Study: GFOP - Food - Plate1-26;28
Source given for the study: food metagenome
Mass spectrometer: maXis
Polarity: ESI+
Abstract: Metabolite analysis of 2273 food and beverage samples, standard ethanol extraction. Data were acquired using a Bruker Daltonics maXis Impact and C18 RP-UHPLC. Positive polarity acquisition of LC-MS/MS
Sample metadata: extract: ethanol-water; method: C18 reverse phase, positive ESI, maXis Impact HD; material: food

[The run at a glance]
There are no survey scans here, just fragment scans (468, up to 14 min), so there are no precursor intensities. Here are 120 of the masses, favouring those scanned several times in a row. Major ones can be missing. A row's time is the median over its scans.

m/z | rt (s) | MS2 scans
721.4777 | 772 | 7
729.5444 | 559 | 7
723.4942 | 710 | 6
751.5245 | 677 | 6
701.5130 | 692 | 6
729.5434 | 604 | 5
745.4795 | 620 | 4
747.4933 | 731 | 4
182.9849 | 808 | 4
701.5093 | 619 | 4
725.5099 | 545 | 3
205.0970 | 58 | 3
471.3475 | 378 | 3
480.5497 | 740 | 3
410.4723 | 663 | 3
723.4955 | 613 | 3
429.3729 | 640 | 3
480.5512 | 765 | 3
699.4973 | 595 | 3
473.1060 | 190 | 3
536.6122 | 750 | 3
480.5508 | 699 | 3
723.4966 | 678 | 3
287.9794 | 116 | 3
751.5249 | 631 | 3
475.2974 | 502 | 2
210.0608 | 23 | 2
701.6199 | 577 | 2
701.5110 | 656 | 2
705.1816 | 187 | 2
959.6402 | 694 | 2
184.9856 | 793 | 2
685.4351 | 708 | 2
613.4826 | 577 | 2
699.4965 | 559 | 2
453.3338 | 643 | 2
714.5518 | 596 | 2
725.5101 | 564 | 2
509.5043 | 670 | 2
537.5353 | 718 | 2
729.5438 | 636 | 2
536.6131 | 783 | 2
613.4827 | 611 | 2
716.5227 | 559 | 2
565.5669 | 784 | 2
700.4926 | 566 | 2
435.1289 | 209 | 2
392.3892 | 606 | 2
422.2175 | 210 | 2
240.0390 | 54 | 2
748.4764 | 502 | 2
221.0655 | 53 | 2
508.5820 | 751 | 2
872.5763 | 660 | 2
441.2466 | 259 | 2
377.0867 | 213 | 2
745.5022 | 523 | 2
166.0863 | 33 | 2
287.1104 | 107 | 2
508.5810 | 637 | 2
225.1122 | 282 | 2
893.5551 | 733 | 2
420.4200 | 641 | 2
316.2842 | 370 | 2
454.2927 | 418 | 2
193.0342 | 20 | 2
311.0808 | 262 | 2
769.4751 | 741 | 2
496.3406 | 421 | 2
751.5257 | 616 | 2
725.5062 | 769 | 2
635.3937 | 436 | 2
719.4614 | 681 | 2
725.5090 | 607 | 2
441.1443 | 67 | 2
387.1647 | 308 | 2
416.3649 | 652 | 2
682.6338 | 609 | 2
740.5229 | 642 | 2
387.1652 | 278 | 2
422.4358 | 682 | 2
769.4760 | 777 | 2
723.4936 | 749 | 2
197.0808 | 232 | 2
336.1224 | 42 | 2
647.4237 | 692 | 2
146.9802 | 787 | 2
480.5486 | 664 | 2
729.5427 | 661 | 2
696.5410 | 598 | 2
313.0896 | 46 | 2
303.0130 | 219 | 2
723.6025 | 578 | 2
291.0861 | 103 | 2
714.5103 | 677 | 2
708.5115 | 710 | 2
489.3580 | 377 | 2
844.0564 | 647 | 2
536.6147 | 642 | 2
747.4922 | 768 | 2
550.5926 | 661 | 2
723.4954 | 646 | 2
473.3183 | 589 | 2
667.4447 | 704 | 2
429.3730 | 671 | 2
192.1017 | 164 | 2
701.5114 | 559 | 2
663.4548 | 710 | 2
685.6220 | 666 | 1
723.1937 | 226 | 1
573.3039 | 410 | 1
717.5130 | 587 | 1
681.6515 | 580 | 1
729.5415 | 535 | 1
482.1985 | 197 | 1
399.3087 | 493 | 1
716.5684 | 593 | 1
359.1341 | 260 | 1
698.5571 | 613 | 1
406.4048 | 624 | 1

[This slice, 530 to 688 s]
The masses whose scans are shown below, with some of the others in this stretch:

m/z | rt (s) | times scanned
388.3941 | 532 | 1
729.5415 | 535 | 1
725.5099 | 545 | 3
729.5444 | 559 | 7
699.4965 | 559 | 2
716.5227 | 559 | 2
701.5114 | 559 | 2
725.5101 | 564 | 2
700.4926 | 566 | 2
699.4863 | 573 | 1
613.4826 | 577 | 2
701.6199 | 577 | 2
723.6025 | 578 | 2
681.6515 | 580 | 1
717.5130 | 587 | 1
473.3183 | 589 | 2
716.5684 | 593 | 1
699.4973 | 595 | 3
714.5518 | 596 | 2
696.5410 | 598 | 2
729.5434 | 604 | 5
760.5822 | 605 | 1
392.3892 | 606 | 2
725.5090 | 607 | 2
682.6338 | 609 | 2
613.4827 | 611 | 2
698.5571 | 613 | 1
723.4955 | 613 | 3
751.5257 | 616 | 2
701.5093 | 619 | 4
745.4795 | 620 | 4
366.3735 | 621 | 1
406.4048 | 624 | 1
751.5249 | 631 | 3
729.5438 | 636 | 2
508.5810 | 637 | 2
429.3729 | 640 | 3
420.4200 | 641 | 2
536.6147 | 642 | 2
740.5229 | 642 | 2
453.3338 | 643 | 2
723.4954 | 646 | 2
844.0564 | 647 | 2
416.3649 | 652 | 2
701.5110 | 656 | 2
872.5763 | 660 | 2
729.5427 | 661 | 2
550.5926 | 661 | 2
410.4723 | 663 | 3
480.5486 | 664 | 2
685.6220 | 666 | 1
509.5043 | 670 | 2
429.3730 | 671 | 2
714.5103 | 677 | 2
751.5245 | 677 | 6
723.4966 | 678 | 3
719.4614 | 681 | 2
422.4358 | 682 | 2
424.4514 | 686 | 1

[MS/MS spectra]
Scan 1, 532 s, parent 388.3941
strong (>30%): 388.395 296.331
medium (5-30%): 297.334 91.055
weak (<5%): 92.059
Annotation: Assigned ions: 296.331 C20H42N+, 91.055 C7H7+. [M]+ of C27H50N: N-Benzyldimethylstearyl ammonium, CCCCCCCCCCCCCCCCCC[N+](C)(C)Cc1ccccc1, or an isomer much like it. (p = 0.96) Likely class: Benzene and substituted derivatives.

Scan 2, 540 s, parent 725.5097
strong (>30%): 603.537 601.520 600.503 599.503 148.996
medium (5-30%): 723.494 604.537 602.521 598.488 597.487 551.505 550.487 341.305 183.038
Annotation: Fragments: 603.537 C39H71O4+, 601.520 C39H69O4+, 599.503 C39H67O4+. Tentatively CCCCCC=CCC=CCCCCCCCC(=O)OCC(COP(=O)(O)OCC)OC(=O)CCCCCCCC=CCC=CCCCCC or a related isomer (C41H73O8P, [M+H]+). (p = 0.51)

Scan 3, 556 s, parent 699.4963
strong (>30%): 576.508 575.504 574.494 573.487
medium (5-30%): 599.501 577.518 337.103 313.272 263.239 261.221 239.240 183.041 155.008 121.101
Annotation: Assigned product ions: 575.504 C37H67O4+, 573.487 C37H65O4+. Tentatively CCC=CCC=CCC=CCCCCCCCC(=O)OC(COC(=O)CCCCCCCCCCCCCCC)COP(=O)(O)OCC or a related isomer (C39H71O8P, [M+H]+). (p = 0.63) Likely class: Glycerophospholipids.

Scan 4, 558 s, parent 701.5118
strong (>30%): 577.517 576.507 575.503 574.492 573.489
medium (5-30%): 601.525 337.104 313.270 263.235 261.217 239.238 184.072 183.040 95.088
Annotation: Assigned product ions: 575.503 C37H67O4+, 573.489 C37H65O4+, 337.104 C13H22O8P+, 239.238 C16H31O+. Likely 1-palmitoyl-2-linoleoyl-glycero-3-phosphoethanol, CCCCCC=CCC=CCCCCCCCC(=O)OC(COC(=O)CCCCCCCCCCCCCCC)COP(=O)(O)OCC or a close isomer (C39H73O8P, [M+H]+). (p = 0.86).
Structure candidates for C39H73O8P [M+H]+, most likely first: 1-palmitoyl-2-linoleoyl-glycero-3-phosphoethanol, CCCCCC=CCC=CCCCCCCCC(=O)OC(COC(=O)CCCCCCCCCCCCCCC)COP(=O)(O)OCC (0.10) | CCCCCC=CCC=CCCCCCCCC(=O)OCC(COP(=O)(O)OCC)OC(=O)CCCCCCCCCCCCCCC (0.08) | CCCCCCCC=CCCCCCCCC(=O)OCC(COP(=O)(O)OCC)OC(=O)CCCCCCCC=CCCCCCCC (0.07) | CCCCCC=CCCCCCCCC(=O)OCC(COP(=O)(O)OCC)OC(=O)CCCCCCCC=CCCCCCCCCC (0.03) | not listed (0.72)

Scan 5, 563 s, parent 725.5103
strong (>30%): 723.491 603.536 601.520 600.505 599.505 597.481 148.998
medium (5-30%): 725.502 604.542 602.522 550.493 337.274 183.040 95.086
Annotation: Peaks explained: 603.536 C39H71O4+, 601.520 C39H69O4+, 599.505 C39H67O4+, 337.274 C21H37O3+, 95.086 C7H11+. Tentatively CCCCCC=CCC=CCCCCCCCC(=O)OCC(COP(=O)(O)OCC)OC(=O)CCCCCCCC=CCC=CCCCCC or a related isomer (C41H73O8P, [M+H]+). (p = 0.51)

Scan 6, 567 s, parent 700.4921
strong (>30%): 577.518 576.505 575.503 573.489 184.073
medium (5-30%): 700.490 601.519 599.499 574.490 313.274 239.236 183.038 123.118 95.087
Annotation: [M+H]+ of PC 30:3, C38H70NO8P (rule-based lipid annotation). Sum composition; the individual chains are not resolved.

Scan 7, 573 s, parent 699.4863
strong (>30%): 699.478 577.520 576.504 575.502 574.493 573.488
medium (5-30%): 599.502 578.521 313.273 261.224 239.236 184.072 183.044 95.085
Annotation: Small ions: 95.085 C7H11+. No confident formula. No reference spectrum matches.

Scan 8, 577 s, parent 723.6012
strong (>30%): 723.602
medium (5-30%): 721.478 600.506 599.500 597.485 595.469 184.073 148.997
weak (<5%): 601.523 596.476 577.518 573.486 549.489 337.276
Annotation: No confident formula. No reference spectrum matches.

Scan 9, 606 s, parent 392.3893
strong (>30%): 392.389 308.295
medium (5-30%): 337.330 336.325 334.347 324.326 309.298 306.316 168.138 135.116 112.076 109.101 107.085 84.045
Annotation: Fragments: 336.325 C22H42NO+, 308.295 C20H38NO+. Level 4: C26H49NO | [M+H]+.

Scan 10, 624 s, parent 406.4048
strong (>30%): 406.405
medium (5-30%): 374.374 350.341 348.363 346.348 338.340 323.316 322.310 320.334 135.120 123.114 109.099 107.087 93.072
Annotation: Candidate ion formulas, none certain: C27H52NO+, score 0.65. The first would be C27H51NO as [M+H]+. If C27H52NO+: assigned ions: 350.341 C23H44NO+, 348.363 C24H46N+, 322.310 C21H40NO+. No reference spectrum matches.

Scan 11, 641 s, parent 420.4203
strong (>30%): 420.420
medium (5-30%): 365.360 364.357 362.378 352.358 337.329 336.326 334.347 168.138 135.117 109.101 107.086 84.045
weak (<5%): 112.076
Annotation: Level 4: C28H53NO | [M+H]+.

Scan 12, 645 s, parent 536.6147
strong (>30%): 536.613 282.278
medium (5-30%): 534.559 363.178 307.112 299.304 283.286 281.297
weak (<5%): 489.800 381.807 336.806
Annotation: Tentative composition C37H78N+.

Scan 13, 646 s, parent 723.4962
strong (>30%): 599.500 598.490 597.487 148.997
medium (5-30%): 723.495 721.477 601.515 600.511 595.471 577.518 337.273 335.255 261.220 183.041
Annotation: Ion C39H73NaO8P+, likely [M+Na]+ of C39H73O8P; structure open. This ion alone may not settle the call. (p = 0.75)

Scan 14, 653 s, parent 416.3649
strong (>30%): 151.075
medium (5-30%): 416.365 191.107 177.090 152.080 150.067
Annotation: Candidate ion formulas, none certain: C24H51NO2P+, score 0.13. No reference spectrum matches.

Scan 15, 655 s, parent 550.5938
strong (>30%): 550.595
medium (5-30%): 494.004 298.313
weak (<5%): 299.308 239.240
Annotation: Tentative composition C37H76NO+. A better scan would help confirm this.

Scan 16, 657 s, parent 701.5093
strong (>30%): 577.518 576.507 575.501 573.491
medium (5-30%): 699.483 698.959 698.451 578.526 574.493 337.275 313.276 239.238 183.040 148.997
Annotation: Tentative composition C39H74O8P+. This ion alone may not settle the call.

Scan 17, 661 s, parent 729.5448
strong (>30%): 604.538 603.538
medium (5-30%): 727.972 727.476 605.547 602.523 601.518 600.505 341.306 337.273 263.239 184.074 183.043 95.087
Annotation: Peaks explained: 601.518 C39H69O4+, 341.306 C21H41O3+, 183.043 C5H12O5P+. The ion is C41H78O8P+.

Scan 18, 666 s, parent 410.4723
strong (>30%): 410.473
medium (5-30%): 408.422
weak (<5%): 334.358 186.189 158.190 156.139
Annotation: Small ions: 158.190 C10H24N+, 156.139 C9H18NO+. No confident formula. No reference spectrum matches.

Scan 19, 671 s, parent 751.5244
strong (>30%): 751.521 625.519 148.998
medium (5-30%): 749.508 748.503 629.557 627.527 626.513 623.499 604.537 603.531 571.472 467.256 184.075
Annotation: Assigned product ions: 603.531 C37H72NaO4+, 148.998 C2H7NaO4P+. Ion C41H77NaO8P+, likely [M+Na]+ of C41H77O8P; structure open. (p = 0.97) Likely class: Glycerophospholipids.

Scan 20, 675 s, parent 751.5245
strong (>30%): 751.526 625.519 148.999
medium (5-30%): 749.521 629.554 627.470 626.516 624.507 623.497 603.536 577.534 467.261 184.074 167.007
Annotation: The ion is C41H77NaO8P+.

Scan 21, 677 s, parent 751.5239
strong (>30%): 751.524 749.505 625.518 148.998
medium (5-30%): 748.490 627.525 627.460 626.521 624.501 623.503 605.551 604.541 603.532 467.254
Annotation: Peaks explained: 605.551 C39H73O4+, 603.532 C37H72NaO4+, 467.254 C23H41NaO6P+, 148.998 C2H7NaO4P+. Ion C41H77NaO8P+, likely [M+Na]+ of C41H77O8P; structure open. (p = 0.97) Likely class: Glycerophospholipids.

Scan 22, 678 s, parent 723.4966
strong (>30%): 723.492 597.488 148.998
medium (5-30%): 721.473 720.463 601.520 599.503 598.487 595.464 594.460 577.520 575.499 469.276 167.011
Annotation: Ion C41H72O8P+, likely [M+H]+ of C41H71O8P; structure open. A better scan would help confirm this. (p = 0.73).
Structure candidates for C41H71O8P [M+H]+, most likely first: CCC=CCC=CCC=CCCCCCCCC(=O)OC(COC(=O)CCCCCCCC=CCC=CCCCCC)COP(=O)(O)OCC (0.39) | CCC=CCC=CCC=CCCCCCCCCCC(=O)OC(COC(=O)CCCCCCCC=CCC=CCCC)COP(=O)(O)OCC (0.04) | not listed (0.57)

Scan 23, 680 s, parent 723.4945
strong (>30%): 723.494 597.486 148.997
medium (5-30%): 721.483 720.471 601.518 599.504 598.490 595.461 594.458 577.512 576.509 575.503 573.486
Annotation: Tentatively 1-palmitoyl-2-linoleoyl-glycero-3-phosphoethanol, CCCCCC=CCC=CCCCCCCCC(=O)OC(COC(=O)CCCCCCCCCCCCCCC)COP(=O)(O)OCC or a related isomer (C39H73O8P, [M+Na]+). A better scan would help confirm this. (p = 0.52)

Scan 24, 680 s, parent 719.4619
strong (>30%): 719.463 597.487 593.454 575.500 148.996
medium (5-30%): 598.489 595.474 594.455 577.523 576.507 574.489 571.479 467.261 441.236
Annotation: Fragment formulas: 597.487 C37H66NaO4+, 441.236 C21H39NaO6P+. The ion is C39H69NaO8P+.

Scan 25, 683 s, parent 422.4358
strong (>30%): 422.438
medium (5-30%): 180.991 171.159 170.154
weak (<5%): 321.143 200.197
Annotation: Tentative composition C28H56NO+.

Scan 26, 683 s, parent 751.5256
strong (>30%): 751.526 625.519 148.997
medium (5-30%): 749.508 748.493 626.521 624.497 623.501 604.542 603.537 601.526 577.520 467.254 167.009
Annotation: Fragments: 603.537 C39H71O4+, 577.520 C37H69O4+, 467.254 C23H41NaO6P+, 148.997 C2H7NaO4P+. Ion C41H77NaO8P+, likely [M+Na]+ of C41H77O8P; structure open. (p = 0.98) Likely class: Glycerophospholipids.

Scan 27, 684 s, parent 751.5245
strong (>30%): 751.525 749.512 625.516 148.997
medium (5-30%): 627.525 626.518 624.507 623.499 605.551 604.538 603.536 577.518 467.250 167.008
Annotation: Peaks explained: 603.536 C39H71O4+, 148.997 C2H7NaO4P+. Ion C41H77NaO8P+, likely [M+Na]+ of C41H77O8P; structure open. (p = 0.98)

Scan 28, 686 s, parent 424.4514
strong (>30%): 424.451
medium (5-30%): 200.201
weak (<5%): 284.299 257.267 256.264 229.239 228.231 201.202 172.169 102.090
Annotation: Tentatively N-octadecyldecanamide, CCCCCCCCCCCCCCCCCCNC(=O)CCCCCCCCC or a related isomer (C28H57NO, [M+H]+). A better scan would help confirm this. (p = 0.50).
Structure candidates for C28H57NO [M+H]+, most likely first: N-octadecyldecanamide, CCCCCCCCCCCCCCCCCCNC(=O)CCCCCCCCC (0.29) | N-hexadecyldodecanamide, CCCCCCCCCCCCCCCCNC(=O)CCCCCCCCCCC (0.14) | N-dodecylhexadecanamide, CCCCCCCCCCCCCCCC(=O)NCCCCCCCCCCCC (0.09) | not listed (0.48)

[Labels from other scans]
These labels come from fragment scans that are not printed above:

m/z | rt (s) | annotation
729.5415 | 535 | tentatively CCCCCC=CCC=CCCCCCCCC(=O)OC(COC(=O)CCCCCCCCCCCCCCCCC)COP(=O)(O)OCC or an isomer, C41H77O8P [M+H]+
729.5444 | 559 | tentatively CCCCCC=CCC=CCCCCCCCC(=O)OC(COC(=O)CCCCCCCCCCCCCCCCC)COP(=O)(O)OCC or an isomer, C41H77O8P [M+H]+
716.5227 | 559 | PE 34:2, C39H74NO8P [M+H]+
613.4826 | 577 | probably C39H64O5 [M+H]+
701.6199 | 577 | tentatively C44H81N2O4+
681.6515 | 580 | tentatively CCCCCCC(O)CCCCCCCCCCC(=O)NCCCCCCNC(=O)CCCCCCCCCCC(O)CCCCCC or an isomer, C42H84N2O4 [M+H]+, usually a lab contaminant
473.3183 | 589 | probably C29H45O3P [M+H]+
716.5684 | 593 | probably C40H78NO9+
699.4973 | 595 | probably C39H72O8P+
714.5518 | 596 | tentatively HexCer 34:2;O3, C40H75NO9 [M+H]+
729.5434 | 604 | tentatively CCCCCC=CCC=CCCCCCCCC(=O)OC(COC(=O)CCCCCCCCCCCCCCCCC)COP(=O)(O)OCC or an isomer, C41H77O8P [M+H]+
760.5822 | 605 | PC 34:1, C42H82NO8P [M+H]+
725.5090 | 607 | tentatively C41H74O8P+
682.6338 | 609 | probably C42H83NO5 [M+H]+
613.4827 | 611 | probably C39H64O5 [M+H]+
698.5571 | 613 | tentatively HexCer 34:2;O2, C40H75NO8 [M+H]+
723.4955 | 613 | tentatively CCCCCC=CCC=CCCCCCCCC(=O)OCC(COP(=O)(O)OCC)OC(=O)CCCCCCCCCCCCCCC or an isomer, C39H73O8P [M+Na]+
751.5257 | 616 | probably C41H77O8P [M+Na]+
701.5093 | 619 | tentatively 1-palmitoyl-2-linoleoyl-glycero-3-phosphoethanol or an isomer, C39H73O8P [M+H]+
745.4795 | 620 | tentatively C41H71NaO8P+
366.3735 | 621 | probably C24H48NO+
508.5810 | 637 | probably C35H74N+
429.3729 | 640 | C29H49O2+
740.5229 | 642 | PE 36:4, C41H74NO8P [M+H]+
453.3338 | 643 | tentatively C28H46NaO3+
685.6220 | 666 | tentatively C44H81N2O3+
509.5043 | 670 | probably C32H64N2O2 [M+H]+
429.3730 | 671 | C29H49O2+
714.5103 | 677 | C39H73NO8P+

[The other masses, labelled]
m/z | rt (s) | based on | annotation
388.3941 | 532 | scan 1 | N-Benzyldimethylstearyl ammonium or an isomer, C27H50N [M]+, usually a lab contaminant
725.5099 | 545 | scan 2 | tentatively CCCCCC=CCC=CCCCCCCCC(=O)OCC(COP(=O)(O)OCC)OC(=O)CCCCCCCC=CCC=CCCCCC or an isomer, C41H73O8P [M+H]+
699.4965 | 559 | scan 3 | tentatively CCC=CCC=CCC=CCCCCCCCC(=O)OC(COC(=O)CCCCCCCCCCCCCCC)COP(=O)(O)OCC or an isomer, C39H71O8P [M+H]+
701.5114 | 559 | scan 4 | likely 1-palmitoyl-2-linoleoyl-glycero-3-phosphoethanol or an isomer, C39H73O8P [M+H]+
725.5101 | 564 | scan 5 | tentatively CCCCCC=CCC=CCCCCCCCC(=O)OCC(COP(=O)(O)OCC)OC(=O)CCCCCCCC=CCC=CCCCCC or an isomer, C41H73O8P [M+H]+
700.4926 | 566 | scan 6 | PC 30:3, C38H70NO8P [M+H]+
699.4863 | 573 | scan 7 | no label
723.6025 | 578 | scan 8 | no label
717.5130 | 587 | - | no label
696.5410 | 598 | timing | probably [M+H-H2O]+ of the molecule that gives 714.5518 (tentatively HexCer 34:2;O3)
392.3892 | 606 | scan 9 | probably C26H49NO [M+H]+
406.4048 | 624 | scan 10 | no label
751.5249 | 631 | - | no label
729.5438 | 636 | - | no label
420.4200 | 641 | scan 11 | probably C28H53NO [M+H]+
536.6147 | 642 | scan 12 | tentatively C37H78N+
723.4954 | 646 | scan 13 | probably C39H73O8P [M+Na]+
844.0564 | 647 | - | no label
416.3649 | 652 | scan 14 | no label
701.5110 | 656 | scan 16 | tentatively C39H74O8P+
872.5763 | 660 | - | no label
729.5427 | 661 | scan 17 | probably C41H78O8P+
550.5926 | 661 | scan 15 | tentatively C37H76NO+
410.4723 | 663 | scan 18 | no label
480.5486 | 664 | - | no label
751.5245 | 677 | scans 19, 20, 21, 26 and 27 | probably C41H77O8P [M+Na]+
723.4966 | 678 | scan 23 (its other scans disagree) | tentatively 1-palmitoyl-2-linoleoyl-glycero-3-phosphoethanol or an isomer, C39H73O8P [M+Na]+
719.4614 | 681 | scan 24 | probably C39H69NaO8P+
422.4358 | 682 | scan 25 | tentatively C28H56NO+
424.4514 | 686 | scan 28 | tentatively N-octadecyldecanamide or an isomer, C28H57NO [M+H]+, usually a lab contaminant

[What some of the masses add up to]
- At 596 s, 2 masses probably come from one molecule, tentatively HexCer 34:2;O3 (C40H75NO9): 714.5518 [M+H]+ and 696.5410 [M+H-H2O]+.